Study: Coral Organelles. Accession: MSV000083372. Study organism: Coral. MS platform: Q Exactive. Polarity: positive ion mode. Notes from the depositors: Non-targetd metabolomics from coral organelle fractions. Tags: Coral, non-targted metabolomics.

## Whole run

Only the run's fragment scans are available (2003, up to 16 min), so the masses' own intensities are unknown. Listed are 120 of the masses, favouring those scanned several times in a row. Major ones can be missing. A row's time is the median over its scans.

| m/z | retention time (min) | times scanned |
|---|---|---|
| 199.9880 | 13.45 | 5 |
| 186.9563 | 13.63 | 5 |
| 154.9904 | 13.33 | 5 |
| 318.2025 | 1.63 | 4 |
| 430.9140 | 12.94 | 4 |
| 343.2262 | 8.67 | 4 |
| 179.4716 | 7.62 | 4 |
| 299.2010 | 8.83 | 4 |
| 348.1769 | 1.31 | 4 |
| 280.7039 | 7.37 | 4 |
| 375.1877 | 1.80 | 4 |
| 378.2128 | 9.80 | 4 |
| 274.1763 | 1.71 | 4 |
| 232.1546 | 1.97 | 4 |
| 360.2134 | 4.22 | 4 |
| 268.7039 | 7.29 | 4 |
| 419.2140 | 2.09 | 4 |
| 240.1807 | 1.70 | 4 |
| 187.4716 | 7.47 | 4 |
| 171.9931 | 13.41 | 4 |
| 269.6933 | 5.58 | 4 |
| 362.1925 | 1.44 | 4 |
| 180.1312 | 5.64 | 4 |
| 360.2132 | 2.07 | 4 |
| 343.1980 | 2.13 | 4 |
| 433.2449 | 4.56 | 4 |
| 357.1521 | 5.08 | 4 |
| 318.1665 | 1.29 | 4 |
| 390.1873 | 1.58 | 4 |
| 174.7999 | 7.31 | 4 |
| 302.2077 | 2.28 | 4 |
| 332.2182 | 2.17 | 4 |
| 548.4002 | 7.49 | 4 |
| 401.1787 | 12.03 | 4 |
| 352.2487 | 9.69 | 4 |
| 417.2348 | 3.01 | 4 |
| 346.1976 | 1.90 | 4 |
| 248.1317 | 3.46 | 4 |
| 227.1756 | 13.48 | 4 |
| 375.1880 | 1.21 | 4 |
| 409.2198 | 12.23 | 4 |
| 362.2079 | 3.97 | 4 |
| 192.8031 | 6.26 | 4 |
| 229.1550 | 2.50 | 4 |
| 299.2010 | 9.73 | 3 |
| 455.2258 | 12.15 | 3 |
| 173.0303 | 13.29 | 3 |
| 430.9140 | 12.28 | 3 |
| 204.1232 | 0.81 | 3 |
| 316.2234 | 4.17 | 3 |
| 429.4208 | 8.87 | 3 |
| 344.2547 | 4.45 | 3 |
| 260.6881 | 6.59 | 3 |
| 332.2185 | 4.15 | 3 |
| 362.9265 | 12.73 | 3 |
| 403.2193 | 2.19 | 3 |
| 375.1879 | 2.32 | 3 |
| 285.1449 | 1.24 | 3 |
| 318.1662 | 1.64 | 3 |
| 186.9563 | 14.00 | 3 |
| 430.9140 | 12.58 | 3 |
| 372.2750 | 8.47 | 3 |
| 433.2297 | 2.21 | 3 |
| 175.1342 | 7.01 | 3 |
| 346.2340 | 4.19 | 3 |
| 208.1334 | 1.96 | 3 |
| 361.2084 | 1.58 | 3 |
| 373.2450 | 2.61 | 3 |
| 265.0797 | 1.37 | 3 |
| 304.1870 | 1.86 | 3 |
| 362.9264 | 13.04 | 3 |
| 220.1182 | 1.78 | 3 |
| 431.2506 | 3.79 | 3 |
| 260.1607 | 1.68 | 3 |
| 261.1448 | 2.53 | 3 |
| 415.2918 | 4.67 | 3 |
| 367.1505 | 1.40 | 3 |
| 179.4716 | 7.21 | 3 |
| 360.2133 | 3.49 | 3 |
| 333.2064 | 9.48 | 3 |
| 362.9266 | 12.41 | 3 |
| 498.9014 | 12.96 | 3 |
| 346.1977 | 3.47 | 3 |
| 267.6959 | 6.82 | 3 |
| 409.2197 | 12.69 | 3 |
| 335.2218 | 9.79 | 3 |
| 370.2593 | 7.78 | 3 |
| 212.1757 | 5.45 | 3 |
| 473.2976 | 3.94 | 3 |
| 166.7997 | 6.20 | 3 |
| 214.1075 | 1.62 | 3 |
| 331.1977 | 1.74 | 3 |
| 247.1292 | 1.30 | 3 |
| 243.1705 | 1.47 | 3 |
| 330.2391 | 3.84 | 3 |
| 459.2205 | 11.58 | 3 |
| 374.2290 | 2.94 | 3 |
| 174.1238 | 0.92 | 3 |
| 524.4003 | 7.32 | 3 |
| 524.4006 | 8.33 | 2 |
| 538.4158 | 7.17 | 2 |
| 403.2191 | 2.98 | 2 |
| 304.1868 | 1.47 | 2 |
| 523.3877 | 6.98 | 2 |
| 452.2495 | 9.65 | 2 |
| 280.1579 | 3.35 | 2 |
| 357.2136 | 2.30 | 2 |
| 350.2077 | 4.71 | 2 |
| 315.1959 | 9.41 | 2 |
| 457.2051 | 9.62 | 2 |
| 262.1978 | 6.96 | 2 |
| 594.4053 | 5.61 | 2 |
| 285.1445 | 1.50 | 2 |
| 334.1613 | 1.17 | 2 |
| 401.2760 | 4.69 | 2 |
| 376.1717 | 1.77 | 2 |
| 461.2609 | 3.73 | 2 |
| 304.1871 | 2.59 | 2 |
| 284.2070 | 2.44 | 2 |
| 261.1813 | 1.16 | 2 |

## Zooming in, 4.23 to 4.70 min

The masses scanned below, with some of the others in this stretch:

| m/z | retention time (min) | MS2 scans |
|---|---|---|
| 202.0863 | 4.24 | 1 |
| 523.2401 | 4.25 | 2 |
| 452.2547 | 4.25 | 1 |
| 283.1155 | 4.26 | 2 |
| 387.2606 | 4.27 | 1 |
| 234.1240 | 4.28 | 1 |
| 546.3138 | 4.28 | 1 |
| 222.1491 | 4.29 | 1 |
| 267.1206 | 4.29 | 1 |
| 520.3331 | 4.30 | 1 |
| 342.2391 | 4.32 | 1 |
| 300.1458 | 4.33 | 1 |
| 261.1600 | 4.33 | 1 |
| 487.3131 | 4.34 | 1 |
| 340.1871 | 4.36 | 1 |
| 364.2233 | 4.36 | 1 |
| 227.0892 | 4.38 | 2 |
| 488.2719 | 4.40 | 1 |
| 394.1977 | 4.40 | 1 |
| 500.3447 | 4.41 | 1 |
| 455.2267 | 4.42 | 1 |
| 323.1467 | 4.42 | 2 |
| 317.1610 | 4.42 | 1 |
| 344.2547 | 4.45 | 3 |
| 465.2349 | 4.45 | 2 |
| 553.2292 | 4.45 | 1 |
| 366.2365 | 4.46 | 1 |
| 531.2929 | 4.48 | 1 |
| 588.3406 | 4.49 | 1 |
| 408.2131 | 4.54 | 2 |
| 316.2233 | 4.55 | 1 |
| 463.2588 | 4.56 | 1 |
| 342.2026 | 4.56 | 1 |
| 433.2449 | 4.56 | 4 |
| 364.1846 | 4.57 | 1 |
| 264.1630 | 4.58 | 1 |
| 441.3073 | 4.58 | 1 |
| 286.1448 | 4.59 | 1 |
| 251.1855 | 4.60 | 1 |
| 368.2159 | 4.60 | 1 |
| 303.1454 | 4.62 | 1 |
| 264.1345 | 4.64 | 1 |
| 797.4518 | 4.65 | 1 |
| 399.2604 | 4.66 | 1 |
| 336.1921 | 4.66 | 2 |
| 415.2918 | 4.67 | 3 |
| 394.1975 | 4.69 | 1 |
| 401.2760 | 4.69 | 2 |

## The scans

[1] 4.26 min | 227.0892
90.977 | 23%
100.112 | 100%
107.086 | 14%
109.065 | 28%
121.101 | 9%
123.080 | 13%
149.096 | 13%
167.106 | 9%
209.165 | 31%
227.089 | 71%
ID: Not annotated.

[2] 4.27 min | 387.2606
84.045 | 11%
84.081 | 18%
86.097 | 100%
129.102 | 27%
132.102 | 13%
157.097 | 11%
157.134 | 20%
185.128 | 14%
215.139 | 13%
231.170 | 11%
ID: Likely formula C18H34N4O5 ([M+H]+, ion C18H35N4O5+).
Annotated peaks:
  84.045 C4H6NO+
  84.081 C5H10N+
  86.097 C5H12N+
  129.102 C6H13N2O+
  132.102 C6H14NO2+
  157.097 C7H13N2O2+
  157.134 C8H17N2O+
  185.128 C9H17N2O2+
  215.139 C10H19N2O3+
  231.170 C11H23N2O3+

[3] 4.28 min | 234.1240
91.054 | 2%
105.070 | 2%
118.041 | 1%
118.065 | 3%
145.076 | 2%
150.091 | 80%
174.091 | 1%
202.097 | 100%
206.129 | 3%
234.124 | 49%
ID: Likely formula C12H15N3O2 ([M+H]+, ion C12H16N3O2+).
Annotated peaks:
  150.091 C9H12NO+
  202.097 C11H12N3O+
  234.124 C12H16N3O2+ (precursor)
Chance of each structure for C12H15N3O2 [M+H]+:
  5-(methoxymethyl)-2-methylimino-5-phenylimidazolidin-4-one, CN=C1NC(=O)C(COC)(c2ccccc2)N1 0.16
  5-[4-(methoxymethyl)phenyl]-2-methyliminoimidazolidin-4-one, CN=C1NC(=O)C(c2ccc(COC)cc2)N1 0.05
  COC1(Cc2ccccc2)N=C(N)N(C)C1=O (in silico) 0.03
  none of these 0.76

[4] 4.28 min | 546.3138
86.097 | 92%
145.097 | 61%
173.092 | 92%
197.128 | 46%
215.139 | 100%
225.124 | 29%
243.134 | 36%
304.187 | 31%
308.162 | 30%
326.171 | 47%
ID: Likely formula C24H43N5O9 ([M+H]+, ion C24H44N5O9+). Likely class: Carboxylic acids and derivatives.
Annotated peaks:
  86.097 C5H12N+
  145.097 C6H13N2O2+
  173.092 C7H13N2O3+
  197.128 C10H17N2O2+
  215.139 C10H19N2O3+
  225.124 C11H17N2O3+
  243.134 C11H19N2O4+
  304.187 C13H26N3O5+
  308.162 C17H24O5+•
  326.171 C15H24N3O5+

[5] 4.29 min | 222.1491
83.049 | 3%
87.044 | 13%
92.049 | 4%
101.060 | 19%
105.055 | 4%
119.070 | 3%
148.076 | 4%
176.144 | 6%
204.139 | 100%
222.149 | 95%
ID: Composition C13H20NO2+; not identified further.
Annotated peaks:
  87.044 C4H7O2+
  101.060 C5H9O2+
  176.144 C12H18N+
  204.139 C13H18NO+
  222.149 C13H20NO2+ (precursor)

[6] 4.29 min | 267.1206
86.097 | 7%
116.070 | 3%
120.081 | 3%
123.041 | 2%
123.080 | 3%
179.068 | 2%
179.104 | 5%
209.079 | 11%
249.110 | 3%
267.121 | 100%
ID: Mass differences fit H2O to 249.110. By mass alone: 123.080 C8H11O+, 120.081 C8H10N+, 116.070 C5H10NO2+, 86.097 C5H12N+.

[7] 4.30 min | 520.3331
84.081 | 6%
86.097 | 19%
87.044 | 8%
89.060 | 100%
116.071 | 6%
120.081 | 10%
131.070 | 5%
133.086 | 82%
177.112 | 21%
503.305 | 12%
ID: Composition C22H50NO12+; not identified further. Likely class: Organooxygen compounds.
Annotated peaks:
  87.044 C4H7O2+
  89.060 C4H9O2+
  131.070 C6H11O3+
  133.086 C6H13O3+
  177.112 C8H17O4+
  503.305 C22H47O12+

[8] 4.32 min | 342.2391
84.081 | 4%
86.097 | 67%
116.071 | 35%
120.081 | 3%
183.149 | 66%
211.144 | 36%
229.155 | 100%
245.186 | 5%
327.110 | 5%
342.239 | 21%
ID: diprotin A, CCC(C)C(N)C(=O)N1CCCC1C(=O)NC(C(=O)O)C(C)CC or a close isomer (C17H31N3O4, [M+H]+). Likely class: Carboxylic acids and derivatives.
Annotated peaks:
  84.081 C5H10N+
  86.097 C5H12N+
  116.071 C5H10NO2+
  183.149 C10H19N2O+
  211.144 C11H19N2O2+
  229.155 C11H21N2O3+
  245.186 C12H25N2O3+
  342.239 C17H32N3O4+ (precursor)
Chance of each structure for C17H31N3O4 [M+H]+:
  diprotin A, CCC(C)C(N)C(=O)N1CCCC1C(=O)NC(C(=O)O)C(C)CC 0.19
  Leu-Pro-Ile, CCC(C)C(NC(=O)C1CCCN1C(=O)C(N)CC(C)C)C(=O)O 0.07
  Ile-Pro-Leu, CCC(C)C(N)C(=O)N1CCCC1C(=O)NC(CC(C)C)C(=O)O 0.06
  Leu-Pro-Leu, CC(C)CC(N)C(=O)N1CCCC1C(=O)NC(CC(C)C)C(=O)O 0.05
  none of these 0.63

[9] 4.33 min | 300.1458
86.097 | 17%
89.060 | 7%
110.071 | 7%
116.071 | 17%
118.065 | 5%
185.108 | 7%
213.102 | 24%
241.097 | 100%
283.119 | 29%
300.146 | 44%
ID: Likely formula C15H17N5O2 ([M+H]+, ion C15H18N5O2+).
Annotated peaks:
  86.097 C5H12N+
  110.071 C5H8N3+
  116.071 C5H10NO2+
  118.065 C8H8N+
  185.108 C12H13N2+
  213.102 C13H13N2O+
  241.097 C14H13N2O2+
  283.119 C15H15N4O2+
  300.146 C15H18N5O2+ (precursor)
Chance of each structure for C15H17N5O2 [M+H]+:
  N=C(N)NCCC=c1[nH]c(=O)c(=Cc2ccccc2)[nH]c1=O (in silico) 0.11
  NC(N)=NCCC=C1NC(=O)N(C=Cc2ccccc2)C1=O 0.05
  none of these 0.84

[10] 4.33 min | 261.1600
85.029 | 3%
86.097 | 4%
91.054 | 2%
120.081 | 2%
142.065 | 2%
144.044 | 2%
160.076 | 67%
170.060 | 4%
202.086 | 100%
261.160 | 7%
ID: Composition C15H21N2O2+; not identified further.
Annotated peaks:
  86.097 C5H12N+
  160.076 C10H10NO+
  202.086 C12H12NO2+
  261.160 C15H21N2O2+ (precursor)

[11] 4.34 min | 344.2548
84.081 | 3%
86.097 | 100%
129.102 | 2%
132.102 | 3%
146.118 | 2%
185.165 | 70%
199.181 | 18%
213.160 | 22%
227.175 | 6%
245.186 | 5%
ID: Tentatively Val-Leu-Ile, CCC(C)C(NC(=O)C(CC(C)C)NC(=O)C(N)C(C)C)C(=O)O or a related isomer (C17H33N3O4, [M+H]+). Likely class: Polypeptides.
Annotated peaks:
  86.097 C5H12N+
  185.165 C10H21N2O+
  199.181 C11H23N2O+
  213.160 C11H21N2O2+
  227.175 C12H23N2O2+
  245.186 C12H25N2O3+

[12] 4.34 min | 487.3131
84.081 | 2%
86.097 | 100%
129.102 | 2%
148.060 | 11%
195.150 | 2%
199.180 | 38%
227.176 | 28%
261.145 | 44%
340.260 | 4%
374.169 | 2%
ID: Likely formula C23H42N4O7 ([M+H]+, ion C23H43N4O7+).
Annotated peaks:
  86.097 C5H12N+
  148.060 C5H10NO4+
  199.180 C11H23N2O+
  227.176 C12H23N2O2+
  261.145 C11H21N2O5+

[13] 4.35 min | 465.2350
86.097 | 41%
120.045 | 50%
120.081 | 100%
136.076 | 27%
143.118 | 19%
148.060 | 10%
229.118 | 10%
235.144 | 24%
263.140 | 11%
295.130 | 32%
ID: Likely formula C22H32N4O7 ([M+H]+, ion C22H33N4O7+). Likely class: Polypeptides.
Annotated peaks:
  86.097 C5H12N+
  120.045 C7H6NO+
  120.081 C8H10N+
  136.076 C8H10NO+
  143.118 C7H15N2O+
  148.060 C5H10NO4+
  229.118 C10H17N2O4+
  235.144 C13H19N2O2+
  263.140 C14H19N2O3+
  295.130 C14H19N2O5+

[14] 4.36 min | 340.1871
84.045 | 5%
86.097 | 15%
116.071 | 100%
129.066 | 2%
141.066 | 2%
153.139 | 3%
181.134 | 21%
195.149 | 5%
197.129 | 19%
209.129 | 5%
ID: Tentatively CCC(C)C(NC(=O)C1CCC(=O)N1)C(=O)N1CCCC1C(=O)O or a related isomer (C16H25N3O5, [M+H]+).
Annotated peaks:
  84.045 C4H6NO+
  86.097 C5H12N+
  116.071 C5H10NO2+
  181.134 C10H17N2O+
  195.149 C11H19N2O+
  197.129 C10H17N2O2+
  209.129 C11H17N2O2+

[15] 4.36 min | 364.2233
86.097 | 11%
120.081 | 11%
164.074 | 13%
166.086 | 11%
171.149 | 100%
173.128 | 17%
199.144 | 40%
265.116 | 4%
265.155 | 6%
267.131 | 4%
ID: Likely Val-Val-Phe, CC(C)C(N)C(=O)NC(C(=O)NC(Cc1ccccc1)C(=O)O)C(C)C or a close isomer (C19H29N3O4, [M+H]+). Likely class: Polypeptides.
Annotated peaks:
  86.097 C5H12N+
  120.081 C8H10N+
  166.086 C9H12NO2+
  171.149 C9H19N2O+
  173.128 C8H17N2O2+
  199.144 C10H19N2O2+
  265.155 C14H21N2O3+

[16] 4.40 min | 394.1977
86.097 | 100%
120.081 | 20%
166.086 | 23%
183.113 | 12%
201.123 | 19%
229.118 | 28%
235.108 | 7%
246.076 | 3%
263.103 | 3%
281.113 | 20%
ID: Likely formula C19H27N3O6 ([M+H]+, ion C19H28N3O6+).
Annotated peaks:
  86.097 C5H12N+
  120.081 C8H10N+
  166.086 C9H12NO2+
  183.113 C9H15N2O2+
  201.123 C9H17N2O3+
  229.118 C10H17N2O4+
  235.108 C12H15N2O3+
  281.113 C13H17N2O5+

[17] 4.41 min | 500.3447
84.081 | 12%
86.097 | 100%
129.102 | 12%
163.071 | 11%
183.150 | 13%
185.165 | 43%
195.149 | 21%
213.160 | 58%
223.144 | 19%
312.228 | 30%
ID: Likely formula C24H45N5O6 ([M+H]+, ion C24H46N5O6+).
Annotated peaks:
  84.081 C5H10N+
  86.097 C5H12N+
  129.102 C6H13N2O+
  163.071 C5H11N2O4+
  183.150 C10H19N2O+
  185.165 C10H21N2O+
  195.149 C11H19N2O+
  213.160 C11H21N2O2+
  223.144 C12H19N2O2+
  312.228 C16H30N3O3+

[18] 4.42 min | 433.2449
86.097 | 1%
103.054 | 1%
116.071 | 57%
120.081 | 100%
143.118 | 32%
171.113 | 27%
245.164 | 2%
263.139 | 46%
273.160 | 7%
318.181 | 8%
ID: Likely formula C22H32N4O5 ([M+H]+, ion C22H33N4O5+).
Annotated peaks:
  116.071 C5H10NO2+
  120.081 C8H10N+
  143.118 C7H15N2O+
  171.113 C8H15N2O2+
  263.139 C14H19N2O3+
  273.160 C16H21N2O2+
  318.181 C17H24N3O3+
Chance of each structure for C22H32N4O5 [M+H]+:
  CC(C)CC(NC(=O)CN)C(=O)NC(Cc1ccccc1)C(=O)N1CCCC1C(=O)O (in silico) 0.09
  CCC(C)C(NC(=O)CN)C(=O)NC(Cc1ccccc1)C(=O)N1CCCC1C(=O)O (in silico) 0.05
  none of these 0.86

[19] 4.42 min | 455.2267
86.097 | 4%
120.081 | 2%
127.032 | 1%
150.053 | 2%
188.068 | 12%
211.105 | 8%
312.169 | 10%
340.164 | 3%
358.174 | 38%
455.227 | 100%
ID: Likely formula C22H32N4O5 ([M+Na]+, ion C22H32N4NaO5+).
Annotated peaks:
  86.097 C5H12N+
  120.081 C8H10N+
  150.053 C6H9NNaO2+
  188.068 C9H11NNaO2+
  211.105 C8H16N2NaO3+
  312.169 C16H23N3NaO2+
  340.164 C17H23N3NaO3+
  358.174 C17H25N3NaO4+
  455.227 C22H32N4NaO5+ (precursor)

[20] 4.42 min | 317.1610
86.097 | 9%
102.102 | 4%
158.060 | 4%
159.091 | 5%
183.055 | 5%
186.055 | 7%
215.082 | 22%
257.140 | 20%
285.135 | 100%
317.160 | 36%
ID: Candidate ion formulas, none certain: C16H21N4O3+, score 0.62. If right, neutral C16H20N4O3, [M+H]+. If C16H21N4O3+: peaks explained: 285.135 C15H17N4O2+, 257.140 C14H17N4O+, 215.082 C12H11N2O2+, 186.055 C11H8NO2+, 183.055 C11H7N2O+, 159.091 C10H11N2+, 158.060 C10H8NO+, 102.102 C4H12N3+, 86.097 C5H12N+. Mass differences fit CH4O to 285.135, C2H4O2 to 257.140.

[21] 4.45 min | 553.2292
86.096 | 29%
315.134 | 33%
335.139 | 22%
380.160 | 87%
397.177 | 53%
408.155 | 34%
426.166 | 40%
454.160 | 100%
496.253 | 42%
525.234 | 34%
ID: Mass differences fit CO to 525.234. By mass alone: 86.096 C5H12N+.

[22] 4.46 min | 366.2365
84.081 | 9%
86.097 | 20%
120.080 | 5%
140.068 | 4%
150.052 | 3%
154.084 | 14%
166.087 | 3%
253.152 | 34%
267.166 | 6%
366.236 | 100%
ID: Elutes with scan 11, and the two masses fit one molecule, C17H33N3O4, as [M+H]+ there and [M+Na]+ here. So this ion is probably C17H33N3NaO4+.
Annotated peaks:
  84.081 C5H10N+
  86.097 C5H12N+
  120.080 C8H10N+
  140.068 C5H11NNaO2+
  150.052 C6H9NNaO2+
  154.084 C6H13NNaO2+
  166.087 C9H12NO2+
  253.152 C11H22N2NaO3+
  366.236 C17H33N3NaO4+ (precursor)

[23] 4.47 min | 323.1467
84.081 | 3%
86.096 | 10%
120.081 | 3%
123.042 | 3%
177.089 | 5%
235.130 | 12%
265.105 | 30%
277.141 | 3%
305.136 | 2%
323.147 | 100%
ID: Mass differences fit C6H10O4 to 177.089. By mass alone: 120.081 C8H10N+, 86.096 C5H12N+, 84.081 C5H10N+.

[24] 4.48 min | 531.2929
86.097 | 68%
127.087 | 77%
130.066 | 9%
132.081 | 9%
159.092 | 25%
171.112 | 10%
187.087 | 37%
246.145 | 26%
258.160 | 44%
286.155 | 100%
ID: Likely formula C26H38N6O6 ([M+H]+, ion C26H39N6O6+). Likely class: Polypeptides.
Annotated peaks:
  86.097 C5H12N+
  127.087 C6H11N2O+
  130.066 C9H8N+
  132.081 C9H10N+
  159.092 C10H11N2+
  187.087 C11H11N2O+
  246.145 C10H20N3O4+
  258.160 C15H20N3O+
  286.155 C16H20N3O2+

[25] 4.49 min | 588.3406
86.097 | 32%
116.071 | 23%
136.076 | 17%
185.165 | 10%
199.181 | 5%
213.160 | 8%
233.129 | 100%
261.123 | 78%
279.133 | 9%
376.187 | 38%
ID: By mass alone: 136.076 C8H10NO+, 116.071 C5H10NO2+, 86.097 C5H12N+.

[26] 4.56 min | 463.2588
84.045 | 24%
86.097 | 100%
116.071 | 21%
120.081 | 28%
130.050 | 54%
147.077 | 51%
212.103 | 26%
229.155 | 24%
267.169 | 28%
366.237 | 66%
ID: By mass alone: 147.077 C5H11N2O3+, 130.050 C5H8NO3+, 120.081 C8H10N+, 116.071 C5H10NO2+, 86.097 C5H12N+, 84.045 C4H6NO+.

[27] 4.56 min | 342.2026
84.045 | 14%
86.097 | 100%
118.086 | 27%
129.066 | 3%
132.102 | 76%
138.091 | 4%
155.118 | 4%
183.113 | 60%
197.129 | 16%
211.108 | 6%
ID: Likely formula C16H27N3O5 ([M+H]+, ion C16H28N3O5+). Likely class: Carboxylic acids and derivatives.
Annotated peaks:
  84.045 C4H6NO+
  86.097 C5H12N+
  118.086 C5H12NO2+
  132.102 C6H14NO2+
  138.091 C8H12NO+
  155.118 C8H15N2O+
  183.113 C9H15N2O2+
  197.129 C10H17N2O2+
  211.108 C10H15N2O3+
Chance of each structure for C16H27N3O5 [M+H]+:
  CC(C)CC(NC(=O)C(NC(=O)C1CCC(=O)N1)C(C)C)C(=O)O (in silico) 0.09
  CCC(C)C(NC(=O)C(NC(=O)C1CCC(=O)N1)C(C)C)C(=O)O (in silico) 0.04
  none of these 0.87

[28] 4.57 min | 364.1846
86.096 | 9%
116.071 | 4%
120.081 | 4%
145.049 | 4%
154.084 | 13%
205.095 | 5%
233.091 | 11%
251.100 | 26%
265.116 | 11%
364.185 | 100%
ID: Appears at about the same time as scan 27, and together they fit one molecule, C16H27N3O5, as [M+H]+ there and [M+Na]+ here. So this ion is probably C16H27N3NaO5+.
Annotated peaks:
  86.096 C5H12N+
  116.071 C5H10NO2+
  120.081 C8H10N+
  145.049 C6H9O4+
  154.084 C6H13NNaO2+
  205.095 C9H14N2NaO2+
  233.091 C10H14N2NaO3+
  251.100 C10H16N2NaO4+
  265.116 C11H18N2NaO4+
  364.185 C16H27N3NaO5+ (precursor)
Chance of each structure for C16H27N3O5 [M+Na]+:
  CC(C)CC(NC(=O)C(NC(=O)C1CCC(=O)N1)C(C)C)C(=O)O (in silico) 0.10
  CCC(C)C(NC(=O)C(NC(=O)C1CCC(=O)N1)C(C)C)C(=O)O (in silico) 0.03
  none of these 0.87

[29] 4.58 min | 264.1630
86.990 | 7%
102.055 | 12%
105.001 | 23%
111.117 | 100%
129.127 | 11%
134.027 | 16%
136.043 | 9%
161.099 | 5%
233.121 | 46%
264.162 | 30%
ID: Likely formula C12H25NO3S ([M+H]+, ion C12H26NO3S+). Likely class: Carboxylic acids and derivatives.
Annotated peaks:
  86.990 C3H3OS+
  102.055 C4H8NO2+
  105.001 C3H5O2S+
  111.117 C8H15+
  129.127 C8H17O+
  134.027 C4H8NO2S+
  136.043 C4H10NO2S+
  161.099 C8H17OS+
  233.121 C11H21O3S+
  264.162 C12H26NO3S+ (precursor)

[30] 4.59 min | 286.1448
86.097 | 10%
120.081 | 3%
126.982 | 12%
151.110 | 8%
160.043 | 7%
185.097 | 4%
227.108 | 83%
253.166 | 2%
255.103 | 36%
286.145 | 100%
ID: Comes out with scan 29, and together they fit one molecule, C12H25NO3S, as [M+H]+ there and [M+Na]+ here. That would make the ion C12H25NNaO3S+.
Annotated peaks:
  86.097 C5H12N+
  126.982 C3H4NaO2S+
  151.110 C8H16NaO+
  160.043 C6H10NO2S+
  185.097 C8H18NaOS+
  227.108 C10H20NaO2S+
  255.103 C11H20NaO3S+
  286.145 C12H25NNaO3S+ (precursor)

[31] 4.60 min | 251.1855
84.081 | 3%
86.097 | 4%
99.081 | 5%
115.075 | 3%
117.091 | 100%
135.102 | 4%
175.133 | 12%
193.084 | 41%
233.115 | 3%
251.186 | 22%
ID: Likely formula C12H26O5 ([M+H]+, ion C12H27O5+). Likely class: Organooxygen compounds.
Annotated peaks:
  99.081 C6H11O+
  117.091 C6H13O2+
  175.133 C9H19O3+
  251.186 C12H27O5+ (precursor)
Chance of each structure for C12H26O5 [M+H]+:
  Tetrapropylene glycol, CC(O)COC(C)COC(C)COC(C)CO 0.45
  CC(O)COC(C)COCC(C)OCC(C)O 0.08
  CC(O)COCC(C)OC(C)COCC(C)O 0.07
  1-[2-[2-(2-hydroxypropoxy)propoxy]propoxy]propan-2-ol, CC(O)COCC(C)OCC(C)OCC(C)O 0.05
  CC(CO)OC(C)COCC(C)OC(C)CO (in silico) 0.03
  none of these 0.32

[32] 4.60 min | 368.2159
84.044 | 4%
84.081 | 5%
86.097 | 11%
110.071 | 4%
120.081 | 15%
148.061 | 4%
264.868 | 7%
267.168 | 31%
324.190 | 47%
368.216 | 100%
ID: Likely formula C16H31N3O5 ([M+Na]+, ion C16H31N3NaO5+). Likely class: Polypeptides.
Annotated peaks:
  84.044 C4H6NO+
  84.081 C5H10N+
  86.097 C5H12N+
  110.071 C5H8N3+
  120.081 C8H10N+
  148.061 C5H10NO4+
  267.168 C12H24N2NaO3+
  324.190 C14H27N3NaO4+
  368.216 C16H31N3NaO5+ (precursor)

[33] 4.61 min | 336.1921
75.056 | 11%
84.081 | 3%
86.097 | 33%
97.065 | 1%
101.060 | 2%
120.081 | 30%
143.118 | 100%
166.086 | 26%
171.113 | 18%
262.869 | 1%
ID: Likely formula C17H25N3O4 ([M+H]+, ion C17H26N3O4+).
Annotated peaks:
  75.056 C2H7N2O+
  86.097 C5H12N+
  120.081 C8H10N+
  143.118 C7H15N2O+
  166.086 C9H12NO2+
  171.113 C8H15N2O2+
Chance of each structure for C17H25N3O4 [M+H]+:
  Gly-Leu-Phe, CC(C)CC(NC(=O)CN)C(=O)NC(Cc1ccccc1)C(=O)O 0.15
  Leu-Gly-Phe, CC(C)CC(N)C(=O)NCC(=O)NC(Cc1ccccc1)C(=O)O 0.05
  Val-Ala-Phe, CC(NC(=O)C(N)C(C)C)C(=O)NC(Cc1ccccc1)C(=O)O 0.04
  none of these 0.76

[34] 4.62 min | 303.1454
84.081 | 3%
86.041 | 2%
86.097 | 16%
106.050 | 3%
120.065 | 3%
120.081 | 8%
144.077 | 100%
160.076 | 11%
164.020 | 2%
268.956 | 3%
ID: C15H19N4O3+ fits the precursor's mass; [M+H]+ of C15H18N4O3. Structure not assigned.
Annotated peaks:
  86.097 C5H12N+
  120.081 C8H10N+
  144.077 C5H10N3O2+
  160.076 C10H10NO+

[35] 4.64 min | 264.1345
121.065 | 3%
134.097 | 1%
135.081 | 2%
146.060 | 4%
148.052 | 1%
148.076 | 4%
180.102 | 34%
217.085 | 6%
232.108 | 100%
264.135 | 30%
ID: Likely formula C13H17N3O3 ([M+H]+, ion C13H18N3O3+).
Annotated peaks:
  146.060 C9H8NO+
  180.102 C10H14NO2+
  232.108 C12H14N3O2+
  264.135 C13H18N3O3+ (precursor)

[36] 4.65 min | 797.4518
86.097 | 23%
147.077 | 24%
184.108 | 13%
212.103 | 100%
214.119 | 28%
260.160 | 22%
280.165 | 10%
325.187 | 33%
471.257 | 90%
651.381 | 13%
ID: By mass alone: 147.077 C5H11N2O3+, 86.097 C5H12N+.

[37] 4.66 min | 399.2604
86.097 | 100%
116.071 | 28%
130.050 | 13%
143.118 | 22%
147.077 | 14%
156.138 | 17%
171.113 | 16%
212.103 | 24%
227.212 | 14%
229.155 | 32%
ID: Likely formula C19H34N4O5 ([M+H]+, ion C19H35N4O5+).
Annotated peaks:
  86.097 C5H12N+
  116.071 C5H10NO2+
  130.050 C5H8NO3+
  143.118 C7H15N2O+
  147.077 C5H11N2O3+
  156.138 C9H18NO+
  171.113 C8H15N2O2+
  212.103 C9H14N3O3+
  227.212 C13H27N2O+
  229.155 C11H21N2O3+

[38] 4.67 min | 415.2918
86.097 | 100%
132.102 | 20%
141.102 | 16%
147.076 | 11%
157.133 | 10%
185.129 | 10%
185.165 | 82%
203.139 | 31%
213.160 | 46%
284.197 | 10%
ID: Likely formula C20H38N4O5 ([M+H]+, ion C20H39N4O5+).
Annotated peaks:
  86.097 C5H12N+
  132.102 C6H14NO2+
  141.102 C7H13N2O+
  147.076 C5H11N2O3+
  157.133 C8H17N2O+
  185.129 C9H17N2O2+
  185.165 C10H21N2O+
  203.139 C9H19N2O3+
  213.160 C11H21N2O2+
  284.197 C14H26N3O3+

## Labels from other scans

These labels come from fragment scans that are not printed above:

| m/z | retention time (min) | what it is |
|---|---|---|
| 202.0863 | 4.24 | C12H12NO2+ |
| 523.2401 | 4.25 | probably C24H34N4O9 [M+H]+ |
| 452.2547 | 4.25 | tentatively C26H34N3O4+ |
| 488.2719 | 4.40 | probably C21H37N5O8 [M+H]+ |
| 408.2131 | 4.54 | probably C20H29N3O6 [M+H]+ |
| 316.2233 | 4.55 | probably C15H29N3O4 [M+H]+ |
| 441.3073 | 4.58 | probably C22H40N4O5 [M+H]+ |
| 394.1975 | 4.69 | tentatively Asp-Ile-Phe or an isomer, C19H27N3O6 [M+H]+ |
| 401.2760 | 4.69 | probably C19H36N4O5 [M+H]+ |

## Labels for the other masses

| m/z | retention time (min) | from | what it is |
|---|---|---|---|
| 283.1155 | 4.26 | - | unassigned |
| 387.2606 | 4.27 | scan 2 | probably C18H34N4O5 [M+H]+ |
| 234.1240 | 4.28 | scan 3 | probably C12H15N3O2 [M+H]+ |
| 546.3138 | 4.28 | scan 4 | probably C24H43N5O9 [M+H]+ |
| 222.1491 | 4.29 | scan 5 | C13H20NO2+ |
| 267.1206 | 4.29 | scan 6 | unassigned |
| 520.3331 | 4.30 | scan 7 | C22H50NO12+ |
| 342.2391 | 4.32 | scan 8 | diprotin A or an isomer, C17H31N3O4 [M+H]+ |
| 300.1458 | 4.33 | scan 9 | probably C15H17N5O2 [M+H]+ |
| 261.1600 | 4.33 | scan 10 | C15H21N2O2+ |
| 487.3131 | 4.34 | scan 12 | probably C23H42N4O7 [M+H]+ |
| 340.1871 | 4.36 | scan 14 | tentatively CCC(C)C(NC(=O)C1CCC(=O)N1)C(=O)N1CCCC1C(=O)O or an isomer, C16H25N3O5 [M+H]+ |
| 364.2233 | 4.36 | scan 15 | likely Val-Val-Phe or an isomer, C19H29N3O4 [M+H]+ |
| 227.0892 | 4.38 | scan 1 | unassigned |
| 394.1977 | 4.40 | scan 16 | probably C19H27N3O6 [M+H]+ |
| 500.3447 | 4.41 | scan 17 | probably C24H45N5O6 [M+H]+ |
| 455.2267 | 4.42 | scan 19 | probably C22H32N4O5 [M+Na]+ |
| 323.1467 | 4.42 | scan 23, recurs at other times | unassigned (perhaps background, or a peak's tail) |
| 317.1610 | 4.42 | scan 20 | unassigned |
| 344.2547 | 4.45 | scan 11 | tentatively Val-Leu-Ile or an isomer, C17H33N3O4 [M+H]+ |
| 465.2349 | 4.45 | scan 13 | probably C22H32N4O7 [M+H]+ |
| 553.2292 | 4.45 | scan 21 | unassigned |
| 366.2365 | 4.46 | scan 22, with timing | probably [M+Na]+ of the molecule that gives 344.2547 (tentatively Val-Leu-Ile or an isomer) |
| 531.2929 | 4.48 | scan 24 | probably C26H38N6O6 [M+H]+ |
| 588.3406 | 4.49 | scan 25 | unassigned |
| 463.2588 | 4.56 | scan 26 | unassigned |
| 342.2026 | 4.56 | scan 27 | probably C16H27N3O5 [M+H]+ |
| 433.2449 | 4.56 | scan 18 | probably C22H32N4O5 [M+H]+ |
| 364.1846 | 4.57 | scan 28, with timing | probably [M+Na]+ of the molecule that gives 342.2026 (C16H27N3O5) |
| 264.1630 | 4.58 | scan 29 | probably C12H25NO3S [M+H]+ |
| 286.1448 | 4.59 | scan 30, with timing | probably [M+Na]+ of the molecule that gives 264.1630 (C12H25NO3S) |
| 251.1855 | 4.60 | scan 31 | probably C12H26O5 [M+H]+ |
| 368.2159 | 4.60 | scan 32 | probably C16H31N3O5 [M+Na]+ |
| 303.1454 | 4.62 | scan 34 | probably C15H18N4O3 [M+H]+ |
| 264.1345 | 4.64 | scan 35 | probably C13H17N3O3 [M+H]+ |
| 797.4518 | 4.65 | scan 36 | unassigned |
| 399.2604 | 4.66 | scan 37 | probably C19H34N4O5 [M+H]+ |
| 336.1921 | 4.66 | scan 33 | probably C17H25N3O4 [M+H]+ |
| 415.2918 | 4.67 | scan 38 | probably C20H38N4O5 [M+H]+ |

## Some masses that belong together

- At 4.45 min, 2 masses probably come from one molecule, tentatively Val-Leu-Ile or an isomer (C17H33N3O4): 344.2547 [M+H]+ and 366.2365 [M+Na]+.
- At 4.56 min, 2 masses probably come from one molecule, C16H27N3O5: 342.2026 [M+H]+ and 364.1846 [M+Na]+.
- At 4.58 min, 2 masses probably come from one molecule, C12H25NO3S: 264.1630 [M+H]+ and 286.1448 [M+Na]+.